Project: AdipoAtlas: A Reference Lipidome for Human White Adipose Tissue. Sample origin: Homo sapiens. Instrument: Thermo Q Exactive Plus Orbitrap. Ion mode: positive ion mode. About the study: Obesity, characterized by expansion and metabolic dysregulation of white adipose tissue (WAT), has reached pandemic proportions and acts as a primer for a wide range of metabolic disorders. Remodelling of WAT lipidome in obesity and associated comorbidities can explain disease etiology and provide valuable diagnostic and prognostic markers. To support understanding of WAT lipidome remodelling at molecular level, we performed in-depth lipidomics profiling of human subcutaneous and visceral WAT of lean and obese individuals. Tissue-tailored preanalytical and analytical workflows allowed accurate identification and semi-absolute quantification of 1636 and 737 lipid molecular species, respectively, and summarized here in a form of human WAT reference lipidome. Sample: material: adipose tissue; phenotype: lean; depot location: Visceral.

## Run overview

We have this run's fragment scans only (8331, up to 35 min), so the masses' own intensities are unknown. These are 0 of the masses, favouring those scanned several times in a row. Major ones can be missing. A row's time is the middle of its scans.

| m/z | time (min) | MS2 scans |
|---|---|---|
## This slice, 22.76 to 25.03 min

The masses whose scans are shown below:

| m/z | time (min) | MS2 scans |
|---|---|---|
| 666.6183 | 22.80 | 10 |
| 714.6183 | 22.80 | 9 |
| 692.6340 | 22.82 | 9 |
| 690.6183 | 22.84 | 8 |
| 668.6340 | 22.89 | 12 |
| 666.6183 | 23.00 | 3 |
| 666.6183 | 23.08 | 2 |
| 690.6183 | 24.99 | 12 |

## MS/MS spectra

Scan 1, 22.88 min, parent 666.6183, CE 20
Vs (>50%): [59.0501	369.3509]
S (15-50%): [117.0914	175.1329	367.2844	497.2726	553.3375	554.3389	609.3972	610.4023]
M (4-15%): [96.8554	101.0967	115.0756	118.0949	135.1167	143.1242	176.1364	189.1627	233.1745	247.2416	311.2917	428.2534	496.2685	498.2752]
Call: [M+NH4]+ of CE 18:2, C45H76O2. Confidence 0.95.
Fragment ions:
  m/z 369.3509 C27H45+
  m/z 311.2917 C20H39O2+
  m/z 247.2416 C18H31+
  m/z 189.1627 C14H21+
  m/z 135.1167 C10H15+
  m/z 117.0914 C6H13O2+
  m/z 115.0756 C6H11O2+
  m/z 101.0967 C6H13O+
  m/z 59.0501 C3H7O+

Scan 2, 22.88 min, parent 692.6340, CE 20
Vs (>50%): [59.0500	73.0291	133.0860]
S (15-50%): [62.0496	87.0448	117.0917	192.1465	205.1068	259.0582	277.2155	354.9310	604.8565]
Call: Best ion formula, uncertain: C47H82NO2+. Confidence 0.74.
Fragment ions:
  m/z 277.2155 C18H29O2+
  m/z 117.0917 C6H13O2+
  m/z 87.0448 C4H7O2+
  m/z 73.0291 C3H5O2+
  m/z 59.0500 C3H7O+

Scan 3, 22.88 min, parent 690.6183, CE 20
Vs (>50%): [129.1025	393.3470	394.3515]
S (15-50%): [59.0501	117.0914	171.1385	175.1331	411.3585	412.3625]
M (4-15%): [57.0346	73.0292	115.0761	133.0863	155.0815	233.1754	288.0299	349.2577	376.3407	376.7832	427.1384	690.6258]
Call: Best ion formula, uncertain: C45H81NNaO2+. This ion alone may not settle the call. Confidence 0.69.
Fragment ions:
  m/z 171.1385 C10H19O2+
  m/z 117.0914 C6H13O2+
  m/z 115.0761 C6H11O2+
  m/z 73.0292 C3H5O2+
  m/z 59.0501 C3H7O+
  m/z 57.0346 C3H5O+

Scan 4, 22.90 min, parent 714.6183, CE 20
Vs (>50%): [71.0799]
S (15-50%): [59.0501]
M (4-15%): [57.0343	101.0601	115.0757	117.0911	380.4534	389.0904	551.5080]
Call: Best ion formula, uncertain: C47H81NNaO2+. This ion alone may not settle the call. Some main peaks are unassigned, so the spectrum may be mixed.

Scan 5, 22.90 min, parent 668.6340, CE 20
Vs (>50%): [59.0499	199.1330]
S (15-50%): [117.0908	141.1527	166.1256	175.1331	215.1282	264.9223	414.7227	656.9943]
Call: Best ion formula, uncertain: C45H82NO2+. This scan alone may not settle the call. Some main peaks are unassigned, so the spectrum may be mixed.

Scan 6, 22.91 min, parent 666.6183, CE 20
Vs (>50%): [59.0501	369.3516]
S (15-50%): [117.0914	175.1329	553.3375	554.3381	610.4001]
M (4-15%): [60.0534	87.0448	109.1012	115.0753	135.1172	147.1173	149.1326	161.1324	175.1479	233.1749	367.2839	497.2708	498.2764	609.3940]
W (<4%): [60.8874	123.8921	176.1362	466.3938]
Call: Likely formula C45H76O2 ([M+NH4]+, ion C45H80NO2+). Confidence 0.94. Likely class: Steroids and steroid derivatives.
Fragment ions:
  m/z 369.3516 C27H45+
  m/z 175.1479 C13H19+
  m/z 161.1324 C12H17+
  m/z 149.1326 C11H17+
  m/z 147.1173 C11H15+
  m/z 135.1172 C10H15+
  m/z 117.0914 C6H13O2+
  m/z 115.0753 C6H11O2+
  m/z 109.1012 C8H13+
  m/z 87.0448 C4H7O2+
  m/z 59.0501 C3H7O+

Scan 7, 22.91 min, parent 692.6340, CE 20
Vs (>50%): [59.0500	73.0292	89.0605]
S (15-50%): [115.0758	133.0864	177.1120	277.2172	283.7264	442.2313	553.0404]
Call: Likely formula C47H78O2 ([M+NH4]+, ion C47H82NO2+). Confidence 0.70.
Fragment ions:
  m/z 277.2172 C18H29O2+
  m/z 115.0758 C6H11O2+
  m/z 73.0292 C3H5O2+
  m/z 59.0500 C3H7O+

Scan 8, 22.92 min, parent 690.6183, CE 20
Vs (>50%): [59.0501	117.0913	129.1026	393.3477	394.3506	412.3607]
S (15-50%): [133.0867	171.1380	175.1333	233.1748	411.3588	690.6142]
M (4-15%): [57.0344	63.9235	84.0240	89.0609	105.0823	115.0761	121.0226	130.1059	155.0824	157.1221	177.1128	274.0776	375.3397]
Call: Best ion formula, uncertain: C45H81NNaO2+. This ion alone may not settle the call. Confidence 0.69.
Fragment ions:
  m/z 690.6142 precursor
  m/z 412.3607 C28H46NO+
  m/z 394.3506 C28H44N+
  m/z 171.1380 C10H19O2+
  m/z 157.1221 C9H17O2+
  m/z 117.0913 C6H13O2+
  m/z 115.0761 C6H11O2+
  m/z 59.0501 C3H7O+
  m/z 57.0344 C3H5O+

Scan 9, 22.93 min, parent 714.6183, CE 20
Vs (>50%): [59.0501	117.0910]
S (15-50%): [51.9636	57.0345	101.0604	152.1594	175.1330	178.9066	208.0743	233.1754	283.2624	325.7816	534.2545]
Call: Best ion formula, uncertain: C47H81NNaO2+. This ion alone may not settle the call. Confidence 0.62.
Fragment ions:
  m/z 283.2624 C18H35O2+
  m/z 117.0910 C6H13O2+
  m/z 101.0604 C5H9O2+
  m/z 59.0501 C3H7O+
  m/z 57.0345 C3H5O+

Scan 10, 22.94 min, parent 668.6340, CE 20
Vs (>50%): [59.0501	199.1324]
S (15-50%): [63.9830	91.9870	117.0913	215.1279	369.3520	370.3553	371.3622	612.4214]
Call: Best ion formula, uncertain: C45H82NO2+. Some main peaks are unassigned, so the spectrum may be mixed.

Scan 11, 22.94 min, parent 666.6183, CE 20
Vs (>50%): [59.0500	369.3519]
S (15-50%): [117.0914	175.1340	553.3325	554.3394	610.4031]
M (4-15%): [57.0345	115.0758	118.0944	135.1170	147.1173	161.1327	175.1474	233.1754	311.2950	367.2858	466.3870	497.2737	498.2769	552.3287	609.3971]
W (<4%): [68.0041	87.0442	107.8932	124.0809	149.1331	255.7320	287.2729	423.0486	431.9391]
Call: [M+NH4]+ of CE 18:2, C45H76O2. Confidence 0.96.
Fragment ions:
  m/z 369.3519 C27H45+
  m/z 311.2950 C20H39O2+
  m/z 175.1474 C13H19+
  m/z 161.1327 C12H17+
  m/z 147.1173 C11H15+
  m/z 135.1170 C10H15+
  m/z 117.0914 C6H13O2+
  m/z 115.0758 C6H11O2+
  m/z 59.0500 C3H7O+
  m/z 57.0345 C3H5O+

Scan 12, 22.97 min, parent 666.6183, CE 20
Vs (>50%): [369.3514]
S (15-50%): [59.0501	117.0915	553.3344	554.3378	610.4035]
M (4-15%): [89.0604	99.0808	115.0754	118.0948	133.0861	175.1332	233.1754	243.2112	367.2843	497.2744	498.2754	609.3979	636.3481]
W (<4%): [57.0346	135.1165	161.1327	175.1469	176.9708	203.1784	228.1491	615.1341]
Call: [M+NH4]+ of CE 18:2, C45H76O2. Confidence 0.98.
Fragment ions:
  m/z 369.3514 C27H45+
  m/z 243.2112 C18H27+
  m/z 117.0915 C6H13O2+
  m/z 115.0754 C6H11O2+
  m/z 99.0808 C6H11O+
  m/z 59.0501 C3H7O+

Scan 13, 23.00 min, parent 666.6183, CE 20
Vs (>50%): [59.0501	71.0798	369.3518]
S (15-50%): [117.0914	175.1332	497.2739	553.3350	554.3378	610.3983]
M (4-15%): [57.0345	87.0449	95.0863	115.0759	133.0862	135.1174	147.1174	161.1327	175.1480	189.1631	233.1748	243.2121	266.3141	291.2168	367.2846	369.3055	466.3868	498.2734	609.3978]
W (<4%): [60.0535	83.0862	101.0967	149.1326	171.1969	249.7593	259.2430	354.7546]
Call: [M+NH4]+ of CE 18:2, C45H76O2. Confidence 0.95.
Fragment ions:
  m/z 369.3518 C27H45+
  m/z 243.2121 C18H27+
  m/z 189.1631 C14H21+
  m/z 175.1480 C13H19+
  m/z 161.1327 C12H17+
  m/z 147.1174 C11H15+
  m/z 135.1174 C10H15+
  m/z 117.0914 C6H13O2+
  m/z 115.0759 C6H11O2+
  m/z 95.0863 C7H11+
  m/z 87.0449 C4H7O2+
  m/z 59.0501 C3H7O+
  m/z 57.0345 C3H5O+

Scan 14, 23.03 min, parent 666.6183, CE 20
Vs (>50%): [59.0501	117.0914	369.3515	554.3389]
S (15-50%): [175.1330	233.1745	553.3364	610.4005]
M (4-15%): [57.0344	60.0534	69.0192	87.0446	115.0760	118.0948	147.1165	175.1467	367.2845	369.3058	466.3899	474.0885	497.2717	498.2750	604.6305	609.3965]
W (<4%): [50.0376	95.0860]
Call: Likely formula C45H76O2 ([M+NH4]+, ion C45H80NO2+). Confidence 0.94. Likely class: Steroids and steroid derivatives.
Fragment ions:
  m/z 369.3515 C27H45+
  m/z 175.1467 C13H19+
  m/z 147.1165 C11H15+
  m/z 117.0914 C6H13O2+
  m/z 115.0760 C6H11O2+
  m/z 87.0446 C4H7O2+
  m/z 59.0501 C3H7O+
  m/z 57.0344 C3H5O+

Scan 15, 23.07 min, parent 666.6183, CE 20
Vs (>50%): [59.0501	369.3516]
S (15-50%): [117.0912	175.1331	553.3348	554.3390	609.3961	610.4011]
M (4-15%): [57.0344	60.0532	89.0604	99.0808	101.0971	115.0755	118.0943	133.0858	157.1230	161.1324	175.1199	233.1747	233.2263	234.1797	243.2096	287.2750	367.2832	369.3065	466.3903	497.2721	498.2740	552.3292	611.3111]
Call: Likely formula C45H76O2 ([M+NH4]+, ion C45H80NO2+). Confidence 0.92. Likely class: Steroids and steroid derivatives.
Fragment ions:
  m/z 369.3516 C27H45+
  m/z 287.2750 C21H35+
  m/z 243.2096 C18H27+
  m/z 233.2263 C17H29+
  m/z 161.1324 C12H17+
  m/z 157.1230 C9H17O2+
  m/z 117.0912 C6H13O2+
  m/z 115.0755 C6H11O2+
  m/z 101.0971 C6H13O+
  m/z 99.0808 C6H11O+
  m/z 59.0501 C3H7O+
  m/z 57.0344 C3H5O+

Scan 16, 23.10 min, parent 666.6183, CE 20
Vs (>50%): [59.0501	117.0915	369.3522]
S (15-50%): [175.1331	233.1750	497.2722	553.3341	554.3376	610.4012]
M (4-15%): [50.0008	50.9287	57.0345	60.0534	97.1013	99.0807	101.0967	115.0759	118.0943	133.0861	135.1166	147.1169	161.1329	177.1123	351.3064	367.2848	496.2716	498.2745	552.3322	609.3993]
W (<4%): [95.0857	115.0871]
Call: Likely formula C45H76O2 ([M+NH4]+, ion C45H80NO2+). Confidence 0.94. Likely class: Steroids and steroid derivatives.
Fragment ions:
  m/z 369.3522 C27H45+
  m/z 351.3064 C26H39+
  m/z 161.1329 C12H17+
  m/z 147.1169 C11H15+
  m/z 135.1166 C10H15+
  m/z 117.0915 C6H13O2+
  m/z 115.0759 C6H11O2+
  m/z 101.0967 C6H13O+
  m/z 99.0807 C6H11O+
  m/z 97.1013 C7H13+
  m/z 59.0501 C3H7O+
  m/z 57.0345 C3H5O+

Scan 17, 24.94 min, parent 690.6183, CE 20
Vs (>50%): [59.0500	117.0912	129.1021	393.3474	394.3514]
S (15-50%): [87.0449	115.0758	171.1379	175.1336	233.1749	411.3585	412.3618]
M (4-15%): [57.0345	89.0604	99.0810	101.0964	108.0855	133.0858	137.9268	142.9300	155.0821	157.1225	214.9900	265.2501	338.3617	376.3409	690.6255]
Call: Ion formula C45H81NNaO2+; adduct and structure open. This ion alone may not settle the call. Confidence 0.94.
Fragment ions:
  m/z 171.1379 C10H19O2+
  m/z 157.1225 C9H17O2+
  m/z 117.0912 C6H13O2+
  m/z 115.0758 C6H11O2+
  m/z 101.0964 C6H13O+
  m/z 99.0810 C6H11O+
  m/z 87.0449 C4H7O2+
  m/z 59.0500 C3H7O+
  m/z 57.0345 C3H5O+

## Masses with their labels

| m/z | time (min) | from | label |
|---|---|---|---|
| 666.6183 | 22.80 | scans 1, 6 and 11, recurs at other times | CE 18:2, C45H76O2 [M+NH4]+ (perhaps background, or a peak's tail) |
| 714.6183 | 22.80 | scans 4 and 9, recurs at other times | tentatively C47H81NNaO2+ (the spectrum may be mixed) (perhaps background, or a peak's tail) |
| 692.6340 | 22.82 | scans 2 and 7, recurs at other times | probably C47H78O2 [M+NH4]+ (perhaps background, or a peak's tail) |
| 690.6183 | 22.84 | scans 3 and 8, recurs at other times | tentatively C45H81NNaO2+ (perhaps background, or a peak's tail) |
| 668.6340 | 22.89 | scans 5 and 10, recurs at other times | tentatively C45H82NO2+ (the spectrum may be mixed) (perhaps background, or a peak's tail) |
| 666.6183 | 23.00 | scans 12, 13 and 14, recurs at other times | CE 18:2, C45H76O2 [M+NH4]+ (perhaps background, or a peak's tail) |
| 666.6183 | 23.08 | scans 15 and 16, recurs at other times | probably C45H76O2 [M+NH4]+ (perhaps background, or a peak's tail) |
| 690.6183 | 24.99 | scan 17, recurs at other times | probably C45H81NNaO2+ (perhaps background, or a peak's tail) |